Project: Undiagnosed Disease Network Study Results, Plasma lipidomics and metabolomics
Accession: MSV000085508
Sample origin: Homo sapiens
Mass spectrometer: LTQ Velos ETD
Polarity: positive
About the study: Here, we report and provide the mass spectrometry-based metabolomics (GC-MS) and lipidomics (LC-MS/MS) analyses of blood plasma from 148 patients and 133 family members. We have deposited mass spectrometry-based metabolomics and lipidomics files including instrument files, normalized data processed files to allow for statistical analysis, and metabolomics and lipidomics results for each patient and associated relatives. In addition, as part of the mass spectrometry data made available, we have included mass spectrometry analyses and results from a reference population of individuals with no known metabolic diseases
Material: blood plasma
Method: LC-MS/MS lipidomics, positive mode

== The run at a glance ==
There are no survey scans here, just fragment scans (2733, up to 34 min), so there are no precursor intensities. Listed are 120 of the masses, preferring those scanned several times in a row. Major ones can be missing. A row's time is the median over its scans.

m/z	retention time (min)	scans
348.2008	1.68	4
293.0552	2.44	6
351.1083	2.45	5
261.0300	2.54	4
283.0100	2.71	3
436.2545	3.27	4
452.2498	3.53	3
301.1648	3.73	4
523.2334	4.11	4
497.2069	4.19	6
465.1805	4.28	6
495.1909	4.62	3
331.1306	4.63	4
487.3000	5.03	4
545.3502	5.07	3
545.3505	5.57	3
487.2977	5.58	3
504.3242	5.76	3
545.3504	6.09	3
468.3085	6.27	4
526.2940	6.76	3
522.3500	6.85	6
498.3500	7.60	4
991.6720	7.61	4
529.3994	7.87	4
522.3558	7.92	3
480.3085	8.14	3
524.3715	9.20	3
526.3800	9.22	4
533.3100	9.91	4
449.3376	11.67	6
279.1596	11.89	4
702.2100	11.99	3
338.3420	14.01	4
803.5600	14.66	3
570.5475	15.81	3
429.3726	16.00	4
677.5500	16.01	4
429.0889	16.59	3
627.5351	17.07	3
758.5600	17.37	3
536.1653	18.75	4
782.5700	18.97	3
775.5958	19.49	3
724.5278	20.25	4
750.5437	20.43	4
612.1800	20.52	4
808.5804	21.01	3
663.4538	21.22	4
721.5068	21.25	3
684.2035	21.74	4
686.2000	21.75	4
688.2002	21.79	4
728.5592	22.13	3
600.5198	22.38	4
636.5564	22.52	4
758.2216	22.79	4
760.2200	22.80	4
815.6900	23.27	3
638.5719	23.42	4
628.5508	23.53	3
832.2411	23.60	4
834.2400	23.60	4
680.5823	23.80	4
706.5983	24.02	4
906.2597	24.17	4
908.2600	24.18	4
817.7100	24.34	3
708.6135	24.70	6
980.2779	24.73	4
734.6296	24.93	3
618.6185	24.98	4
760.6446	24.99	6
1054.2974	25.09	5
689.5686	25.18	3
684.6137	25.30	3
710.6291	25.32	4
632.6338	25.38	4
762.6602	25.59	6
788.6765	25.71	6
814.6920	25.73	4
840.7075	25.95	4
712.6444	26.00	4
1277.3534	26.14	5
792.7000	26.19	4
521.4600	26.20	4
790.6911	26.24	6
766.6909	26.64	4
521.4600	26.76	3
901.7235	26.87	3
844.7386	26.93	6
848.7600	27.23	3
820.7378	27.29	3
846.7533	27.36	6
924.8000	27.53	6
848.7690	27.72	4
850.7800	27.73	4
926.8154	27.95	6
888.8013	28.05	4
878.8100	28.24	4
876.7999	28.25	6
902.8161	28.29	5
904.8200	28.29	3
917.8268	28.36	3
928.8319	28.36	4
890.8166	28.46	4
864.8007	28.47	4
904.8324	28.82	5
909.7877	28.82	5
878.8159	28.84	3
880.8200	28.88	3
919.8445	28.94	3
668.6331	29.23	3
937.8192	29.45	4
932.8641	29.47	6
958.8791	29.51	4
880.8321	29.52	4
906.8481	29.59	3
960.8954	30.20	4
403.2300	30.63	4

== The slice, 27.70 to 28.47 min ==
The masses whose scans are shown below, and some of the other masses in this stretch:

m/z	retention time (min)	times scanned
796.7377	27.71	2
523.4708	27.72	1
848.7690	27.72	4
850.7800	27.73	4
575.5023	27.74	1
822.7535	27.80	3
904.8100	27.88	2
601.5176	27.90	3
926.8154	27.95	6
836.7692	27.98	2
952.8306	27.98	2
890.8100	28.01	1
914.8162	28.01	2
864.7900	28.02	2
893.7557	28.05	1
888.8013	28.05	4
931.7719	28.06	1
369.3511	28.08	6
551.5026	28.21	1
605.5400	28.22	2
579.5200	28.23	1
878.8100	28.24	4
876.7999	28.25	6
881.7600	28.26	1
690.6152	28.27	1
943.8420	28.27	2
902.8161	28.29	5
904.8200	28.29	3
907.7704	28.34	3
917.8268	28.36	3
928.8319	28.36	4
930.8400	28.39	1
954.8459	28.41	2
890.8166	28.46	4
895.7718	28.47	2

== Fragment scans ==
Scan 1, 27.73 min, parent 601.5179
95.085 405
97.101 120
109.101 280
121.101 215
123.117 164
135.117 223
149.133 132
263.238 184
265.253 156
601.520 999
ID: Ion formula probably C39H69O4+.
Peak assignments: 95.085 C7H11+; 97.101 C7H13+; 109.101 C8H13+; 121.101 C9H13+; 123.117 C9H15+; 135.117 C10H15+; 149.133 C11H17+; 263.238 C18H31O+; 265.253 C18H33O+; 601.520 C39H69O4+ (precursor)

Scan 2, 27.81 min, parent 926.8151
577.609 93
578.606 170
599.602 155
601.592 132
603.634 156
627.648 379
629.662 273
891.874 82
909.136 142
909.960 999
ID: Ion formula probably C59H108NO6+.

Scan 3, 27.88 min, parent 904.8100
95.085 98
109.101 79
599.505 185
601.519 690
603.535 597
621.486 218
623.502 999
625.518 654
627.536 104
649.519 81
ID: Low-mass fragments fit 109.101 C8H13+, 95.085 C7H11+. Formula: undetermined. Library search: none.

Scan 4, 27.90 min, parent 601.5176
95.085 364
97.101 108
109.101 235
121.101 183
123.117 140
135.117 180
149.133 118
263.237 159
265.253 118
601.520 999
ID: C39H69O4+; most likely C39H70O5 as [M+H-H2O]+. No structure assigned.
Peak assignments: 95.085 C7H11+; 97.101 C7H13+; 109.101 C8H13+; 121.101 C9H13+; 123.117 C9H15+; 135.117 C10H15+; 149.133 C11H17+; 263.237 C18H31O+; 265.253 C18H33O+; 601.520 C39H69O4+ (precursor)

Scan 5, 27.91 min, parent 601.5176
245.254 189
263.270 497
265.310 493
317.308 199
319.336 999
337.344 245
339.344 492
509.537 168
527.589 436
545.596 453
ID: Ion formula probably C39H69O4+. A better scan would help confirm this.

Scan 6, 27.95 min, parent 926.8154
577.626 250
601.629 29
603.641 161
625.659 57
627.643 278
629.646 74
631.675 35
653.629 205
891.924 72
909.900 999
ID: Ion formula probably C59H108NO6+. Some main peaks are unassigned, so the spectrum may be mixed.

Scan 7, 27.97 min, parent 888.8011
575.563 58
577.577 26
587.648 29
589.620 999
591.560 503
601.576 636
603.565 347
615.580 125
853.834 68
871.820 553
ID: Ion formula probably C56H106NO6+.

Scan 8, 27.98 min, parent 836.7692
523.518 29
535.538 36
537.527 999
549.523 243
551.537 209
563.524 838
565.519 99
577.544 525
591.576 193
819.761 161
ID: Ion formula probably C52H102NO6+.
Peak assignments: 537.527 C35H69O3+; 549.523 C36H69O3+; 551.537 C36H71O3+; 565.519 C36H69O4+

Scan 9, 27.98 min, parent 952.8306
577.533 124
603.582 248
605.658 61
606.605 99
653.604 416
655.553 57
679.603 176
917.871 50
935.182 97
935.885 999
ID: Ion formula probably C61H110NO6+. Some main peaks are unassigned, so the spectrum may be mixed.

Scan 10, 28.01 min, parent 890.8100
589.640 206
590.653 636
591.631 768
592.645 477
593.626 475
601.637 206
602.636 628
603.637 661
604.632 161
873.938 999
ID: Composition C56H106NO6+; not identified further. The selected precursor is its M+2 isotope peak.

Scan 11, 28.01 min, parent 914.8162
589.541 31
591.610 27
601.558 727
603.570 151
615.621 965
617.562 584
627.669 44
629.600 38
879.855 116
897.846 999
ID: Ion formula probably C58H108NO6+.

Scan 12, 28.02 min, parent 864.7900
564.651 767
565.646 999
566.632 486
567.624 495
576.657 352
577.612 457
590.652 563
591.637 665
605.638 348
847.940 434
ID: Ion formula probably C54H104NO6+. The selected precursor is its M+2 isotope peak.

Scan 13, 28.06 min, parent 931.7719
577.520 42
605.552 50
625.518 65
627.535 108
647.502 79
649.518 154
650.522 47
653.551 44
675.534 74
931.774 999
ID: Ion formula probably C59H104NaO6+.
Peak assignments: 577.520 C37H69O4+; 605.552 C39H73O4+; 647.502 C41H68NaO4+; 675.534 C43H72NaO4+; 931.774 C59H104NaO6+ (precursor)

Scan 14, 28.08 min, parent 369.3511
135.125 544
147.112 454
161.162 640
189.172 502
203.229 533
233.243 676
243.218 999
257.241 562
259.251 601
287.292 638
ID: Ion formula probably C27H45+. A better scan would help confirm this. Some main peaks are unassigned, so the spectrum may be mixed.

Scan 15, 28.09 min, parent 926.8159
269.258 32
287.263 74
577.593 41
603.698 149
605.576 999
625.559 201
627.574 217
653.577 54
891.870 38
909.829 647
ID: Ion formula probably C59H108NO6+.
Peak assignments: 577.593 C39H77O2+; 625.559 C42H73O3+; 627.574 C42H75O3+

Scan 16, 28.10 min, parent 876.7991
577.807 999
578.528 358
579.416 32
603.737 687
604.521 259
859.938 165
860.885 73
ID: Ion formula probably C55H106NO6+.

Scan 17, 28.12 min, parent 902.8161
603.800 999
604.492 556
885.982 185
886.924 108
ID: Composition C57H108NO6+; not identified further.

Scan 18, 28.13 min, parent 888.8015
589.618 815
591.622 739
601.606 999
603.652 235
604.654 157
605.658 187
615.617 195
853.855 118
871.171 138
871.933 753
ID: Ion formula probably C56H106NO6+.

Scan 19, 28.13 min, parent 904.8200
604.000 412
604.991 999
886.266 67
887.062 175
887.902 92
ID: Ion formula probably C57H108NO6+. The selected precursor is its M+2 isotope peak.

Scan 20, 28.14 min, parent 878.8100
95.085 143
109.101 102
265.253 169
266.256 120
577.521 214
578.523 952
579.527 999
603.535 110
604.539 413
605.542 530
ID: Ion formula probably C55H106NO6+. The selected precursor is its M+2 isotope peak.

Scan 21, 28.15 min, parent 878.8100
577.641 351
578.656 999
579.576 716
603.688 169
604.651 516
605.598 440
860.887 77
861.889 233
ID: Ion formula probably C55H106NO6+. The selected precursor is its M+2 isotope peak.

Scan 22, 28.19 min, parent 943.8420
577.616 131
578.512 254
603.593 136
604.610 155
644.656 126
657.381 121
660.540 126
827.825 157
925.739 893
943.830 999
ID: Ion formula probably C59H111N2O6+. This ion alone may not settle the call.

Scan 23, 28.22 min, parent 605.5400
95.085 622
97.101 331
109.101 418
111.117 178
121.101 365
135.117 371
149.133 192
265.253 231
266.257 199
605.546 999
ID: Low-mass fragments fit 149.133 C11H17+, 135.117 C10H15+, 121.101 C9H13+, 111.117 C8H15+, 109.101 C8H13+, 97.101 C7H13+, 95.085 C7H11+. Ranked ion formulas (unconfirmed): C41H69N2O+ 0.14. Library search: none.

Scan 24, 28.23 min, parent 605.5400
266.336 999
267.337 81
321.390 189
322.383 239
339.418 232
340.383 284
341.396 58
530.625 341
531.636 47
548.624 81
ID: Ion formula probably C39H71O4+. The selected precursor is its M+2 isotope peak.

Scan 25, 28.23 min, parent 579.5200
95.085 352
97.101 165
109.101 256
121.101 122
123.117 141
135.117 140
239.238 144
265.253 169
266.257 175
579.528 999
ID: Low-mass fragments fit 135.117 C10H15+, 123.117 C9H15+, 121.101 C9H13+, 109.101 C8H13+, 97.101 C7H13+, 95.085 C7H11+. Formula: undetermined. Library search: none.

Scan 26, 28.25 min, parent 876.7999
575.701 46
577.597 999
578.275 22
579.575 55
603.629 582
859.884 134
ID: Ion formula probably C55H106NO6+.

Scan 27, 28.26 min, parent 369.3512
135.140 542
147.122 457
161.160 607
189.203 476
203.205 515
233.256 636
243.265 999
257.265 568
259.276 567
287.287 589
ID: Composition C27H45+; not identified further. A better scan would help confirm this. Some main peaks are unassigned, so the spectrum may be mixed.

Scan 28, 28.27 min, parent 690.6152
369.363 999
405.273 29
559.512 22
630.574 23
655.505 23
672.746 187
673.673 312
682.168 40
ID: Ion formula probably C47H80NO2+. A better scan would help confirm this.

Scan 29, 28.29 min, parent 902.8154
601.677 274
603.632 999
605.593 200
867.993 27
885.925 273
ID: Composition C57H108NO6+; not identified further. A better scan would help confirm this.

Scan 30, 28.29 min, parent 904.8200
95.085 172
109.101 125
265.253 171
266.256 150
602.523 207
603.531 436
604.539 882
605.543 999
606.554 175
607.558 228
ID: Ion formula probably C57H108NO6+. The selected precursor is its M+2 isotope peak.

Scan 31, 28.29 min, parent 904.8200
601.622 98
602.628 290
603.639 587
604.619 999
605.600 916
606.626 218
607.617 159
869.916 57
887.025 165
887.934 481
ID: Ion formula probably C57H108NO6+. The selected precursor is its M+2 isotope peak.

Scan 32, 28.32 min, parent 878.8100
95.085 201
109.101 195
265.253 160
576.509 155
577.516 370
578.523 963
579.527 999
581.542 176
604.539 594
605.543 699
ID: Ion formula probably C55H106NO6+. The selected precursor is its M+2 isotope peak.

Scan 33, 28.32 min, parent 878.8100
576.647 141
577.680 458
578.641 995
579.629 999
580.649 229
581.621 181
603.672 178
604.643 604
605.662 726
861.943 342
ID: Ion formula probably C55H106NO6+. The selected precursor is its M+2 isotope peak.

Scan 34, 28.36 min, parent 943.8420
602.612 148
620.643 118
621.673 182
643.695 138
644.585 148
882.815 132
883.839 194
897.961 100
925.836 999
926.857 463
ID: Ion formula probably C59H111N2O6+. This ion alone may not settle the call.
Peak assignments: 644.585 C38H78NO6+; 882.815 C57H106N2O4+•; 883.839 C58H109NO4+•; 925.836 C59H109N2O5+ (loss of H2O)

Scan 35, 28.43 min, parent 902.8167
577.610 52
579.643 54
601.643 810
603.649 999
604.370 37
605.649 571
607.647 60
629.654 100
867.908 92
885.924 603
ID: Ion formula probably C57H108NO6+. A better scan would help confirm this.

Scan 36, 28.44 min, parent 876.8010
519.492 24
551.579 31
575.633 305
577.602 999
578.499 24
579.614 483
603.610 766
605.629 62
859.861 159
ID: Ion formula probably C55H106NO6+. A better scan would help confirm this.

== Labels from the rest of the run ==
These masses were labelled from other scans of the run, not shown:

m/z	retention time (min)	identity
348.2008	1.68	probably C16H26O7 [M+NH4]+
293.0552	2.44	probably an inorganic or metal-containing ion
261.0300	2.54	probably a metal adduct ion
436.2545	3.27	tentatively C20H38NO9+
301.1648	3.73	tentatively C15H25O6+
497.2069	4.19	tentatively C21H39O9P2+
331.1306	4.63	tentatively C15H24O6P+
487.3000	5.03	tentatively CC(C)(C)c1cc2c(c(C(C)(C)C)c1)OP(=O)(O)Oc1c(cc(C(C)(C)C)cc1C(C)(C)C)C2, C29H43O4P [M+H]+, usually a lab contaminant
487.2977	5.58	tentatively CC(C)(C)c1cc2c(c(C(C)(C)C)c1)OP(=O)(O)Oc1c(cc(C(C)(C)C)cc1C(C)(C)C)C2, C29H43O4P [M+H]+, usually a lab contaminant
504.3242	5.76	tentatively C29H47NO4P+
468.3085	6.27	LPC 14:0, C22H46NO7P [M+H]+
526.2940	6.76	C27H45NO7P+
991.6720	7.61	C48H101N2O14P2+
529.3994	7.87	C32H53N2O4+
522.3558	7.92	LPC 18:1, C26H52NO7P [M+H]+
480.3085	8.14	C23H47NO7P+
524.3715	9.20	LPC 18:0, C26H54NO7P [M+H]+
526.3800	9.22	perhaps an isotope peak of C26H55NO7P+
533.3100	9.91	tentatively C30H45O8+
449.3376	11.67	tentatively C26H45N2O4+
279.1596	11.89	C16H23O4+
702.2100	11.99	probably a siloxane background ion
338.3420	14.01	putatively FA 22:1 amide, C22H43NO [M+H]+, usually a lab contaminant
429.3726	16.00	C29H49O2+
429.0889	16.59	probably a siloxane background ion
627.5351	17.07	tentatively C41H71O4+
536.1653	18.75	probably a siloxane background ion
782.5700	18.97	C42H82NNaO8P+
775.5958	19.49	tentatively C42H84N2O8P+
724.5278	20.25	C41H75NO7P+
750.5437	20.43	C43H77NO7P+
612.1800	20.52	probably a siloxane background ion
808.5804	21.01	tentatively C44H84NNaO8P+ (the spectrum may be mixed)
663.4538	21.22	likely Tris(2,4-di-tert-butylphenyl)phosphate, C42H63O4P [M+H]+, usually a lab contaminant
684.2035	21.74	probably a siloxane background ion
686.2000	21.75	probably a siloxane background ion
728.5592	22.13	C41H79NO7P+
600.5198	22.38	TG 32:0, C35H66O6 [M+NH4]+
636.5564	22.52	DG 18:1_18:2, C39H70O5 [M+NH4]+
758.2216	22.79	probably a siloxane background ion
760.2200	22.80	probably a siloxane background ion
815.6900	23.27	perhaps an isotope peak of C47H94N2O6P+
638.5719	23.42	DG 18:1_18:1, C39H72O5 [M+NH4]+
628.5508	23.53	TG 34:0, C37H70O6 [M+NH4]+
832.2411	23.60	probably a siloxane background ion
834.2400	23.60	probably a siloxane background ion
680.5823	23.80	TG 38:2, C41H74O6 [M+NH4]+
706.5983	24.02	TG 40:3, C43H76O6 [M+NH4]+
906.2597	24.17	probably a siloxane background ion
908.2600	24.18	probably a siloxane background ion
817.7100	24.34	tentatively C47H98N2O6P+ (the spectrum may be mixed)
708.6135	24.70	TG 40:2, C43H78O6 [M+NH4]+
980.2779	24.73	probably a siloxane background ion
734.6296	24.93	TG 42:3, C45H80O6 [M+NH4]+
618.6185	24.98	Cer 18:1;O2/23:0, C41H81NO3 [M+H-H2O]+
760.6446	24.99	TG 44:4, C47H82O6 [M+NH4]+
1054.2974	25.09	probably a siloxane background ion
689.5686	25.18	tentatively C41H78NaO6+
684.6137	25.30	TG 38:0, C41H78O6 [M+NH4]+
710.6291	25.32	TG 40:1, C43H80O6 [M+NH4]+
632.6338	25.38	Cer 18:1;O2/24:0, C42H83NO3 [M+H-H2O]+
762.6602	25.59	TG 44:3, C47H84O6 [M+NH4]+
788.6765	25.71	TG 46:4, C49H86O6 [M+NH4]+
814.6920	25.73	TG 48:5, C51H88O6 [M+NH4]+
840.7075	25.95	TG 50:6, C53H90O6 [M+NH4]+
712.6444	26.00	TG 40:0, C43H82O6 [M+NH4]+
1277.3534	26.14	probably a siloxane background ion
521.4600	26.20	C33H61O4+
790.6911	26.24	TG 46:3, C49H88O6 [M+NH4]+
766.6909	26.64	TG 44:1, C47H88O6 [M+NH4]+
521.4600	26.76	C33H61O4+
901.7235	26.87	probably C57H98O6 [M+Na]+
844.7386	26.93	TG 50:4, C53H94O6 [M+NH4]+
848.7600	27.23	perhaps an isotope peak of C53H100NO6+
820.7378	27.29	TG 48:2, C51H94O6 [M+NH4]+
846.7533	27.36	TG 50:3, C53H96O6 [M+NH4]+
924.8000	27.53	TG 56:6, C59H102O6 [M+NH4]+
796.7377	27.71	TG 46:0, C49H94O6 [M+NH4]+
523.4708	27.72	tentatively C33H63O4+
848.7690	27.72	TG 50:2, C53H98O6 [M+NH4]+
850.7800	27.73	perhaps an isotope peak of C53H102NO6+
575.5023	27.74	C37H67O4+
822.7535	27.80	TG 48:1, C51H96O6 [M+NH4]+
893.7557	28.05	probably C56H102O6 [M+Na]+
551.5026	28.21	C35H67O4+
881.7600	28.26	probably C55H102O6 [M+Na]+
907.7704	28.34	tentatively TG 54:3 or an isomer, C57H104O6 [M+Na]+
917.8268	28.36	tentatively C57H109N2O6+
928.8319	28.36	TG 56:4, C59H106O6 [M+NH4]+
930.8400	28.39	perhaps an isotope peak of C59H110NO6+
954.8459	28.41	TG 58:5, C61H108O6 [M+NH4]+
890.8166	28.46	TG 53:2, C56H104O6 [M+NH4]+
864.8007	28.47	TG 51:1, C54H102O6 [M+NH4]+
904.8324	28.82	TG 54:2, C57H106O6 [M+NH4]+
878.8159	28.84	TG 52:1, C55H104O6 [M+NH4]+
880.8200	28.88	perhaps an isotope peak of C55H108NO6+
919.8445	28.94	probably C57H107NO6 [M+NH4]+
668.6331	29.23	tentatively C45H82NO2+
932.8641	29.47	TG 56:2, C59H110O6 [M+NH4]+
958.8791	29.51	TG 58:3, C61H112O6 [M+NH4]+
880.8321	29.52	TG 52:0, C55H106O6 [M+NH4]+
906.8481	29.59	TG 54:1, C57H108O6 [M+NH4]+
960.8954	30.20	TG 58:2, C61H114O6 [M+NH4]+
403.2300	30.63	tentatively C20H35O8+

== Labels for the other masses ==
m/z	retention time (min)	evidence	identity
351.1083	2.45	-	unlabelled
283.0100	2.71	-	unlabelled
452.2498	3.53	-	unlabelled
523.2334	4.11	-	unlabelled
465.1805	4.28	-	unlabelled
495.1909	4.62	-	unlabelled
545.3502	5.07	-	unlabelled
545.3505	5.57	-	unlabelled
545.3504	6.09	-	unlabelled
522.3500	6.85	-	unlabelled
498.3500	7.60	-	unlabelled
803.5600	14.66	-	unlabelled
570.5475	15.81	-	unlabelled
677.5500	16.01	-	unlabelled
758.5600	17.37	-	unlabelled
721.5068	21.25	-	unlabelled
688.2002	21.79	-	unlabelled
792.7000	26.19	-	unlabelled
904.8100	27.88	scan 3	unlabelled
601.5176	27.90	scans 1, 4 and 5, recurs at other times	probably C39H70O5 [M+H-H2O]+ (perhaps background, or a peak's tail)
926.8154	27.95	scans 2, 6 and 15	tentatively C59H108NO6+
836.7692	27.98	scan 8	tentatively C52H102NO6+
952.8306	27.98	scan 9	tentatively C61H110NO6+ (the spectrum may be mixed)
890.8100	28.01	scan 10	perhaps an isotope peak of C56H106NO6+
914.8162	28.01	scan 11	tentatively C58H108NO6+
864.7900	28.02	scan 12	perhaps an isotope peak of C54H104NO6+
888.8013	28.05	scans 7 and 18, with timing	probably [M+NH4]+ of the molecule that gives 893.7557 (C56H102O6)
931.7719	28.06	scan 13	tentatively C59H104NaO6+
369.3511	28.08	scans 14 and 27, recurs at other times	tentatively C27H45+ (the spectrum may be mixed) (perhaps background, or a peak's tail)
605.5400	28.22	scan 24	perhaps an isotope peak of C39H71O4+
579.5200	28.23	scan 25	unlabelled
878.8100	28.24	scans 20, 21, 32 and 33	perhaps an isotope peak of C55H106NO6+
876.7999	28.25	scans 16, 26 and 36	tentatively C55H106NO6+
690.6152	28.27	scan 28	tentatively C47H80NO2+
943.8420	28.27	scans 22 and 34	tentatively C59H111N2O6+
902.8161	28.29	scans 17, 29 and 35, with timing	probably [M+NH4]+ of the molecule that gives 907.7704 (tentatively TG 54:3 or an isomer)
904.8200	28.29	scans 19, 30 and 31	perhaps an isotope peak of C57H108NO6+
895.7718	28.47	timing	probably [M+Na]+ of the molecule that gives 890.8166 (TG 53:2)
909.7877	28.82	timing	probably [M+Na]+ of the molecule that gives 904.8324 (TG 54:2)
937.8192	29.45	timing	probably [M+Na]+ of the molecule that gives 932.8641 (TG 56:2)

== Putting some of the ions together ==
- At 28.05 min, 2 masses probably come from one molecule, C56H102O6: 893.7557 [M+Na]+ and 888.8013 [M+NH4]+.
- At 28.34 min, 2 masses probably come from one molecule, tentatively TG 54:3 or an isomer (C57H104O6): 907.7704 [M+Na]+ and 902.8161 [M+NH4]+.
- At 28.46 min, 2 masses probably come from one molecule, TG 53:2 (C56H104O6): 890.8166 [M+NH4]+ and 895.7718 [M+Na]+.
- At 28.82 min, 2 masses probably come from one molecule, TG 54:2 (C57H106O6): 904.8324 [M+NH4]+ and 909.7877 [M+Na]+.
- At 29.47 min, 2 masses probably come from one molecule, TG 56:2 (C59H110O6): 932.8641 [M+NH4]+ and 937.8192 [M+Na]+.